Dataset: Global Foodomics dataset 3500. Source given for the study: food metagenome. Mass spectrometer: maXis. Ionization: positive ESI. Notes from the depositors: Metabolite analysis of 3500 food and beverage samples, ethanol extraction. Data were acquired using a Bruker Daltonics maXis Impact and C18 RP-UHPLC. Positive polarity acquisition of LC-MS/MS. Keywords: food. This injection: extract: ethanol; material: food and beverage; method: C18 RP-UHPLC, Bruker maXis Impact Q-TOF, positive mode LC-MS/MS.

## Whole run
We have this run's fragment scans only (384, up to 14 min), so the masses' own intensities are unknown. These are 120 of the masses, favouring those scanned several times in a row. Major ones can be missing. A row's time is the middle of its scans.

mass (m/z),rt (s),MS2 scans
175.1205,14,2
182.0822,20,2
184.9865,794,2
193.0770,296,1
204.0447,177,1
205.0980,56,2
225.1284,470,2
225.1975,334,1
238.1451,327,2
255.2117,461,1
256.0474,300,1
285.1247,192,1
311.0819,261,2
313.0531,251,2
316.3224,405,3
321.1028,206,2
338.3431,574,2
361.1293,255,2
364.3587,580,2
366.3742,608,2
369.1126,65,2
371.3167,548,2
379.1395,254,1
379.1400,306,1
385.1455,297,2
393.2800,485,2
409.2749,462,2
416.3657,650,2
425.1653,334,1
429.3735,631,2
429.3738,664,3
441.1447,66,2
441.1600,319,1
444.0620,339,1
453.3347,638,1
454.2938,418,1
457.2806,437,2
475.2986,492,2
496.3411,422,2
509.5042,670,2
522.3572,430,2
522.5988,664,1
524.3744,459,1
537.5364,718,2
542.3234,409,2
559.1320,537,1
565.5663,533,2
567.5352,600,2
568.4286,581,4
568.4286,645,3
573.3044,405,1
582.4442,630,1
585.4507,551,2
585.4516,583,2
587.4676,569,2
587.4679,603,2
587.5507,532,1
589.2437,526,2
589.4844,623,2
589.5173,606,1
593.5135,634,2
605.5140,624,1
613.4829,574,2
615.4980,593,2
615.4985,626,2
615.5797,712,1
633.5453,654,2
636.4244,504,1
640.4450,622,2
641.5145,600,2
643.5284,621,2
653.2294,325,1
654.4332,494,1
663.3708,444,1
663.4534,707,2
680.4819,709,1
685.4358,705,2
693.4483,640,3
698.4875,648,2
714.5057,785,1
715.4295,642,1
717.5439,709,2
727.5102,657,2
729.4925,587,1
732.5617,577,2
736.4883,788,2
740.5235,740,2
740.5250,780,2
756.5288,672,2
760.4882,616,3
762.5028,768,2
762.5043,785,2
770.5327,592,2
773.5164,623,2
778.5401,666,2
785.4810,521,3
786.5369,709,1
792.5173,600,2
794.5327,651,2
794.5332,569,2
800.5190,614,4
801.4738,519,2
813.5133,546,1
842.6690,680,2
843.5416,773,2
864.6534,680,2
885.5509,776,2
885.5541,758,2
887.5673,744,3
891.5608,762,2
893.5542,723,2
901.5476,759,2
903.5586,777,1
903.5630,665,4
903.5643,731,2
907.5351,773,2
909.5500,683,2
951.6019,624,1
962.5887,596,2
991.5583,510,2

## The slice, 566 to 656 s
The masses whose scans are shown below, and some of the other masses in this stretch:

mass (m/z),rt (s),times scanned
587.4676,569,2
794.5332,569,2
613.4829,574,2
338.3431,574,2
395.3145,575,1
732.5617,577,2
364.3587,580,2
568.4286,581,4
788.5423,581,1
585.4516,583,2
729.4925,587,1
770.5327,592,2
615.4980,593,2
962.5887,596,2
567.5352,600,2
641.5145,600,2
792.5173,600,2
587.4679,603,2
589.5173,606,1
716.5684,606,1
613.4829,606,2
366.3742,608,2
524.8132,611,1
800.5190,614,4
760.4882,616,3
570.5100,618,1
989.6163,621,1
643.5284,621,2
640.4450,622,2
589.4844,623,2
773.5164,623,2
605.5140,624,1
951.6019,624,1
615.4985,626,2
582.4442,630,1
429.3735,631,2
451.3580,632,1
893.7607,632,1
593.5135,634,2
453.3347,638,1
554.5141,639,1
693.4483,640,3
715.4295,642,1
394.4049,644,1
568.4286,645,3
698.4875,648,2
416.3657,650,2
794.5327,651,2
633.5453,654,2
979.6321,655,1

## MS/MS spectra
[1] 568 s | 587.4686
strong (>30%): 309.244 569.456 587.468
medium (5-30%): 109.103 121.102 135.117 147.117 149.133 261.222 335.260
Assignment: Tentative composition C37H63O5+.
Annotated peaks: 587.468 C37H63O5+ (precursor); 335.260 C21H35O3+; 309.244 C19H33O3+; 261.222 C18H29O+; 149.133 C11H17+; 147.117 C11H15+; 135.117 C10H15+; 121.102 C9H13+; 109.103 C8H13+

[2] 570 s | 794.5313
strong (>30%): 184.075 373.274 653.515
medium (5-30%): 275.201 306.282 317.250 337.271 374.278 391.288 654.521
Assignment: Tentative composition C44H77NO9P+.
Annotated peaks: 391.288 C24H39O4+; 373.274 C24H37O3+; 317.250 C21H33O2+; 306.282 C20H36NO+; 275.201 C18H27O2+; 184.075 C5H15NO4P+

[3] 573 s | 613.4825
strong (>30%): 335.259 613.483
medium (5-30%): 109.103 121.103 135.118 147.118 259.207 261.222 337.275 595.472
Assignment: C39H65O5+; most likely C39H64O5 as [M+H]+. No structure assigned.
Annotated peaks: 613.483 C39H65O5+ (precursor); 337.275 C21H37O3+; 335.259 C21H35O3+; 261.222 C18H29O+; 259.207 C18H27O+; 147.118 C11H15+; 135.118 C10H15+; 121.103 C9H13+; 109.103 C8H13+

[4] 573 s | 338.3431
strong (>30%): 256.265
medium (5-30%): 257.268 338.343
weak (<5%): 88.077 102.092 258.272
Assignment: Likely N-cyclohexylhexadecanamide, CCCCCCCCCCCCCCCC(=O)NC1CCCCC1 or a close isomer (C22H43NO, [M+H]+). Likely class: Fatty Acyls.
Annotated peaks: 338.343 C22H44NO+ (precursor); 256.265 C16H34NO+ (loss of C6H10)

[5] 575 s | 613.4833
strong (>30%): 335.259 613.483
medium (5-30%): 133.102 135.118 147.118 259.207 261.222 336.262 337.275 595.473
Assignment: Candidate ion formulas, none certain: C39H65O5+ 0.69; C34H65N2O7+ 0.23. The first would be C39H64O5 as [M+H]+. Assuming C39H65O5+: fragments: 595.473 C39H63O4+, 337.275 C21H37O3+, 335.259 C21H35O3+, 261.222 C18H29O+, 259.207 C18H27O+, 147.118 C11H15+, 135.118 C10H15+, 133.102 C10H13+. Neutral losses: H2O to 595.473.

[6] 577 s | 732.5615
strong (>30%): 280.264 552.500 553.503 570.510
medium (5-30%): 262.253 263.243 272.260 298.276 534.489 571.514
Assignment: C40H78NO10+; most likely C40H77NO10 as [M+H]+. No structure assigned. Likely class: Sphingolipids.
Annotated peaks: 552.500 C34H66NO4+; 534.489 C34H64NO3+; 298.276 C18H36NO2+; 280.264 C18H34NO+; 272.260 C16H34NO2+; 262.253 C18H32N+

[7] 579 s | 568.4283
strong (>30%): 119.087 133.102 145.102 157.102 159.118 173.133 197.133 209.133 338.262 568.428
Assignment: Candidate ion formulas, none certain: C38H54N3O+ 0.09. By mass alone: 173.133 C13H17+, 159.118 C12H15+, 157.102 C12H13+, 145.102 C11H13+, 133.102 C10H13+, 119.087 C9H11+.

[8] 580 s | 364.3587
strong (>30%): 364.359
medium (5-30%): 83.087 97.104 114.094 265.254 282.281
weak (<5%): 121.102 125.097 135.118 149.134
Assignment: Tentatively the lipid FA 18:1 amide of cyclohexylamine (C24H45NO, [M+H]+).
Annotated peaks: 364.359 C24H46NO+ (precursor); 282.281 C18H36NO+ (loss of C6H10); 265.254 C18H33O+ (loss of C6H13N); 149.134 C11H17+; 135.118 C10H15+; 125.097 C8H13O+; 121.102 C9H13+; 83.087 C6H11+

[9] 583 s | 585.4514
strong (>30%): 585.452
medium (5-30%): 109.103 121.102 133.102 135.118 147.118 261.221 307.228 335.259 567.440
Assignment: Tentative composition C37H61O5+.
Annotated peaks: 585.452 C37H61O5+ (precursor); 335.259 C21H35O3+; 307.228 C19H31O3+; 147.118 C11H15+; 135.118 C10H15+; 133.102 C10H13+; 121.102 C9H13+; 109.103 C8H13+

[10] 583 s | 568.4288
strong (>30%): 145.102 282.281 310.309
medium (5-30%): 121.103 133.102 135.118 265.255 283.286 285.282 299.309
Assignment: By mass alone: 145.102 C11H13+, 135.118 C10H15+, 133.102 C10H13+, 121.103 C9H13+.

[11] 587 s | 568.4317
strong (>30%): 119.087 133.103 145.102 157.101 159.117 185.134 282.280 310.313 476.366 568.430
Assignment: By mass alone: 157.101 C12H13+, 145.102 C11H13+, 133.103 C10H13+, 119.087 C9H11+.

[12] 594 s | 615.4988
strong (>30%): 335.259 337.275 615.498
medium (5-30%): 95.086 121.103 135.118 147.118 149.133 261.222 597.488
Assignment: Candidate ion formulas, none certain: C34H67N2O7+ 0.60. The first would be C34H66N2O7 as [M+H]+. Assuming C34H67N2O7+: fragments: 597.488 C34H65N2O6+, 337.275 C21H37O3+, 335.259 C21H35O3+, 261.222 C18H29O+, 149.133 C11H17+, 147.118 C11H15+, 135.118 C10H15+, 121.103 C9H13+, 95.086 C7H11+.

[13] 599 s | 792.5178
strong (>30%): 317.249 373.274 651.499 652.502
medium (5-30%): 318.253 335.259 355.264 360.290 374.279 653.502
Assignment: Tentative composition C42H76NNaO9P+. This ion alone may not settle the call.
Annotated peaks: 652.502 C41H66NO5+; 651.499 C40H68NaO5+; 373.274 C22H38NaO3+

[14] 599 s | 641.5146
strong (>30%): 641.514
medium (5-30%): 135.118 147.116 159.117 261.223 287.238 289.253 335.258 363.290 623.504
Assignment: Candidate ion formulas, none certain: C39H70NaO5+ 0.39. By mass alone: 135.118 C10H15+.

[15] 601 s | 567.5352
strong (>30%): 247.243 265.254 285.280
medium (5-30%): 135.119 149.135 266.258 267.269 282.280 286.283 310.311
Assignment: Composition C36H71O4+; not identified further. Likely class: Fatty Acyls.
Annotated peaks: 285.280 C18H37O2+; 267.269 C18H35O+; 265.254 C18H33O+; 247.243 C18H31+; 149.135 C11H17+; 135.119 C10H15+

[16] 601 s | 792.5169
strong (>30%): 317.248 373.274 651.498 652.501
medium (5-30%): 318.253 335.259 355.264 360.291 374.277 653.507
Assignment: Tentative composition C44H75NO9P+.
Annotated peaks: 652.501 C41H66NO5+; 373.274 C24H37O3+; 360.291 C23H38NO2+; 335.259 C21H35O3+; 317.248 C21H33O2+

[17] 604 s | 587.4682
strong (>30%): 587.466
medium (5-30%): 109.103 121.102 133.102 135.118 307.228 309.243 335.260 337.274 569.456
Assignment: Candidate ion formulas, none certain: C32H63N2O7+ 0.39; C35H64NaO5+ 0.20. By mass alone: 135.118 C10H15+, 133.102 C10H13+, 121.102 C9H13+, 109.103 C8H13+.

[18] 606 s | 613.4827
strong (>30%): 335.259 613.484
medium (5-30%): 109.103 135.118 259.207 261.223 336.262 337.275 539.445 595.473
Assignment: C39H65O5+; most likely C39H64O5 as [M+H]+. No structure assigned. Likely class: Glycerolipids.
Annotated peaks: 613.484 C39H65O5+ (precursor); 595.473 C39H63O4+ (loss of H2O); 337.275 C21H37O3+; 335.259 C21H35O3+; 261.223 C18H29O+; 259.207 C18H27O+; 135.118 C10H15+; 109.103 C8H13+

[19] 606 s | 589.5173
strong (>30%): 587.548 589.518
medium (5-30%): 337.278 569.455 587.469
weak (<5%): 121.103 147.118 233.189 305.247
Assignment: By mass alone: 147.118 C11H15+, 121.103 C9H13+.

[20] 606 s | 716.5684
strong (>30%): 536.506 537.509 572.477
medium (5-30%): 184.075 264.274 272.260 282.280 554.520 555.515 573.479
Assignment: C40H78NO9+; most likely C40H77NO9 as [M+H]+. No structure assigned. Likely class: Sphingolipids.
Annotated peaks: 555.515 C38H67O2+; 554.520 C34H68NO4+; 537.509 C38H65O+; 536.506 C34H66NO3+; 282.280 C18H36NO+; 272.260 C16H34NO2+

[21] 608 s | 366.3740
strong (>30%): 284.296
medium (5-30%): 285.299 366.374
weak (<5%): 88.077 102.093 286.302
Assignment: Likely N-cyclohexyloctadecanamide, CCCCCCCCCCCCCCCCCC(=O)NC1CCCCC1 or a close isomer (C24H47NO, [M+H]+). Likely class: Fatty Acyls.
Annotated peaks: 366.374 C24H48NO+ (precursor); 284.296 C18H38NO+ (loss of C6H10)

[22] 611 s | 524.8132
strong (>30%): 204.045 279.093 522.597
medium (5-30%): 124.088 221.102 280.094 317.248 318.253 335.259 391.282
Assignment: By mass alone: 124.088 C6H10N3+.

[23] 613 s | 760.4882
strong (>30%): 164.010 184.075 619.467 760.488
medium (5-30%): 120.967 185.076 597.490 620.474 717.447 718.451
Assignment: Composition C41H72NNaO8P+; not identified further. Likely class: Glycerophospholipids.
Annotated peaks: 760.488 C41H72NNaO8P+ (precursor); 718.451 C38H66NNaO8P+ (loss of C3H6); 620.474 C40H62NO4+; 164.010 C2H8NNaO4P+

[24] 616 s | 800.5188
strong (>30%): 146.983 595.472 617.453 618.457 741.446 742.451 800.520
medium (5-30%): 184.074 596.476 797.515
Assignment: Neutral losses: C3H9N to 741.446.

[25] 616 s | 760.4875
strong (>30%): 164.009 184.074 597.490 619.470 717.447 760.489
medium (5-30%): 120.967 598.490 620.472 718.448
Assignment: Neutral losses: C2H8NO4P to 619.470.

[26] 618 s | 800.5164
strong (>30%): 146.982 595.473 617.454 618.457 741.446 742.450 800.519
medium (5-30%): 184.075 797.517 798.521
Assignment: Neutral losses: C3H9N to 741.446.

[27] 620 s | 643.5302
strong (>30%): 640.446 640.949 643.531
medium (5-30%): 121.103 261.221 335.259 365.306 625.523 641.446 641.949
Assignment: Tentative composition C41H71O5+. Some main peaks are unassigned, so the spectrum may be mixed.

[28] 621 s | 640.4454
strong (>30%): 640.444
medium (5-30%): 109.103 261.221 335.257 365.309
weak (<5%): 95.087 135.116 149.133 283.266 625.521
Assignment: Tentative composition C35H62NO9+.

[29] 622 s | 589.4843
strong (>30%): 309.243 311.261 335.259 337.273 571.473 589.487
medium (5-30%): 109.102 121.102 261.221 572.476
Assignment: C37H65O5+; most likely C37H64O5 as [M+H]+. No structure assigned. Likely class: Glycerolipids.
Annotated peaks: 589.487 C37H65O5+ (precursor); 571.473 C37H63O4+ (loss of H2O); 335.259 C21H35O3+; 311.261 C19H35O3+; 121.102 C9H13+; 109.102 C8H13+

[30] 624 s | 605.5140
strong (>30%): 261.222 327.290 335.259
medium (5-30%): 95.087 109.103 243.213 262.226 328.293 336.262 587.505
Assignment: C38H69O5+; most likely C38H68O5 as [M+H]+. No structure assigned. Likely class: Glycerolipids.
Annotated peaks: 587.505 C38H67O4+ (loss of H2O); 335.259 C21H35O3+; 327.290 C20H39O3+; 261.222 C18H29O+; 243.213 C18H27+; 109.103 C8H13+; 95.087 C7H11+

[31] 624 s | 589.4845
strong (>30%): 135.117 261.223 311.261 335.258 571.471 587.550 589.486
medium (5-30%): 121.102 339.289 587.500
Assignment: Composition C37H65O5+; not identified further.

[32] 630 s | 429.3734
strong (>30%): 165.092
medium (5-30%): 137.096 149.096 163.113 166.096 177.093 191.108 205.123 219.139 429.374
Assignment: Composition C29H49O2+; not identified further. Likely class: Prenol lipids.
Annotated peaks: 429.374 C29H49O2+ (precursor); 219.139 C14H19O2+; 205.123 C13H17O2+; 191.108 C12H15O2+; 177.093 C11H13O2+; 165.092 C10H13O2+; 163.113 C11H15O+; 137.096 C9H13O+

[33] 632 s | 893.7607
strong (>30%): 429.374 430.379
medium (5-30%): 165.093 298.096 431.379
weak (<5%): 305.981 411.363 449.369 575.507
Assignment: Composition C58H101O6+; not identified further.
Annotated peaks: 575.507 C37H67O4+; 429.374 C29H49O2+; 165.093 C10H13O2+

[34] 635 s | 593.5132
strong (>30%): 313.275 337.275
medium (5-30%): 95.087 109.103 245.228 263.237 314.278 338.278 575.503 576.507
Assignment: Tentative composition C37H69O5+.
Annotated peaks: 337.275 C21H37O3+; 313.275 C19H37O3+; 263.237 C18H31O+; 245.228 C18H29+; 109.103 C8H13+; 95.087 C7H11+

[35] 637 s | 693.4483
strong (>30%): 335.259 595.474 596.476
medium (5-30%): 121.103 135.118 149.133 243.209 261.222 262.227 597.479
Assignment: Probably PA 36:6, C39H65O8P, as [M+H]+.
Annotated peaks: 595.474 C39H63O4+ (loss of H3PO4); 335.259 C21H35O3+; 261.222 C18H29O+; 149.133 C11H17+; 135.118 C10H15+; 121.103 C9H13+

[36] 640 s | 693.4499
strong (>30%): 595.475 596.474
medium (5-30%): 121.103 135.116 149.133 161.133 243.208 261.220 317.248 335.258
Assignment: Probably PA 34:3, C37H67O8P, as [M+Na]+. This ion alone may not settle the call.
Annotated peaks: 595.475 C37H64NaO4+ (loss of H3PO4); 335.258 C19H36NaO3+; 261.220 C16H30NaO+; 149.133 C11H17+

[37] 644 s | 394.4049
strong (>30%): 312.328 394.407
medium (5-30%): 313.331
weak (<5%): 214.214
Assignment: Tentative composition C26H52NO+.
Annotated peaks: 394.407 C26H52NO+ (precursor); 312.328 C20H42NO+ (loss of C6H10)

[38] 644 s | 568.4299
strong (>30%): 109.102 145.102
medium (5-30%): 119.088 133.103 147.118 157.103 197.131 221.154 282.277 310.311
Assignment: By mass alone: 157.103 C12H13+, 147.118 C11H15+, 145.102 C11H13+, 133.103 C10H13+, 109.102 C8H13+.

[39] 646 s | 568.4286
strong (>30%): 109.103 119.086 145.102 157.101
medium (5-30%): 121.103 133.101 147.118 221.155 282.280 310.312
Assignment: By mass alone: 157.101 C12H13+, 147.118 C11H15+, 145.102 C11H13+, 121.103 C9H13+, 119.086 C9H11+, 109.103 C8H13+.

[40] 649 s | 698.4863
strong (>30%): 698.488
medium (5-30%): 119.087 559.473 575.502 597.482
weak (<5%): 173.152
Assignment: Tentatively the lipid PA 36:4 (C39H69O8P, [M+H]+). What was isolated is the M+1 isotope of that ion.

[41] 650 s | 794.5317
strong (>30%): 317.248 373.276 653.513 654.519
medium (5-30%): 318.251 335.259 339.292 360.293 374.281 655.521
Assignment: Tentative composition C44H77NO9P+.
Annotated peaks: 373.276 C24H37O3+; 360.293 C23H38NO2+; 339.292 C21H39O3+; 335.259 C21H35O3+; 317.248 C21H33O2+

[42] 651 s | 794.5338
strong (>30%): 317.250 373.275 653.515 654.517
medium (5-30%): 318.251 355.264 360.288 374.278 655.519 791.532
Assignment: Tentative composition C44H77NO9P+.
Annotated peaks: 654.517 C41H68NO5+; 373.275 C24H37O3+; 317.250 C21H33O2+

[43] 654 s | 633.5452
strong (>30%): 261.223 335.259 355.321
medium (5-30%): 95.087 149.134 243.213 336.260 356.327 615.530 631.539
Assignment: C40H73O5+; most likely C40H72O5 as [M+H]+. No structure assigned. Likely class: Glycerolipids.
Annotated peaks: 355.321 C22H43O3+; 335.259 C21H35O3+; 261.223 C18H29O+; 243.213 C18H27+; 149.134 C11H17+; 95.087 C7H11+

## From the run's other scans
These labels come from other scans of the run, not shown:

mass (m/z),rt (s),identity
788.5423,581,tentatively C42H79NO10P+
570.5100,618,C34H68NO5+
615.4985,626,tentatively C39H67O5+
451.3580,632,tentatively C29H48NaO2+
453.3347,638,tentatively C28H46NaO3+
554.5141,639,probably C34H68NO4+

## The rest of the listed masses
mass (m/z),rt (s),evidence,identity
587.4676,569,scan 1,tentatively C37H63O5+
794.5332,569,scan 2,tentatively C44H77NO9P+
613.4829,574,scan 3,probably C39H64O5 [M+H]+
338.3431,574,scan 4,"likely N-cyclohexylhexadecanamide or an isomer, C22H43NO [M+H]+, usually a lab contaminant"
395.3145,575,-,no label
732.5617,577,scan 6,probably C40H77NO10 [M+H]+
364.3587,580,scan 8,"tentatively FA 18:1 amide of cyclohexylamine, C24H45NO [M+H]+, usually a lab contaminant"
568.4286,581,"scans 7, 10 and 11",no label
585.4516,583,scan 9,tentatively C37H61O5+
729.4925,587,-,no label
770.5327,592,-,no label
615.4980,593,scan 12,no label
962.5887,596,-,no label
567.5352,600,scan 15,C36H71O4+
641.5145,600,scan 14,no label
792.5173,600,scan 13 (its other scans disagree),tentatively C42H76NNaO9P+
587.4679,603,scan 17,no label
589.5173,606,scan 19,no label
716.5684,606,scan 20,probably C40H77NO9 [M+H]+
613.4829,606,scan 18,probably C39H64O5 [M+H]+
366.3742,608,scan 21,"likely N-cyclohexyloctadecanamide or an isomer, C24H47NO [M+H]+, usually a lab contaminant"
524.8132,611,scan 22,no label
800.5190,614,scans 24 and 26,no label
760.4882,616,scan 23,C41H72NNaO8P+
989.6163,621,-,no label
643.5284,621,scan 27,tentatively C41H71O5+ (the spectrum may be mixed)
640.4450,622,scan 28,tentatively C35H62NO9+
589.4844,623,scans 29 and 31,probably C37H64O5 [M+H]+
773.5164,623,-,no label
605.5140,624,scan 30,probably C38H68O5 [M+H]+
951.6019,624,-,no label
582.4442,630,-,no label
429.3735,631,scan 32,C29H49O2+
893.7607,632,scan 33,C58H101O6+
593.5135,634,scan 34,tentatively C37H69O5+
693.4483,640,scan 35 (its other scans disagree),"likely PA 36:6, C39H65O8P [M+H]+"
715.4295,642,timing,probably [M+Na]+ of the molecule that gives 693.4483 (likely PA 36:6)
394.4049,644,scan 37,tentatively C26H52NO+
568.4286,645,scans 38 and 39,no label
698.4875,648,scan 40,perhaps an isotope peak of C39H70O8P+
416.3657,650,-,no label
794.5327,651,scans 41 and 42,tentatively C44H77NO9P+
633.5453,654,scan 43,probably C40H72O5 [M+H]+
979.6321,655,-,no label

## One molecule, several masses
- At 640 s, 2 masses probably come from one molecule, likely PA 36:6 (C39H65O8P): 693.4483 [M+H]+ and 715.4295 [M+Na]+.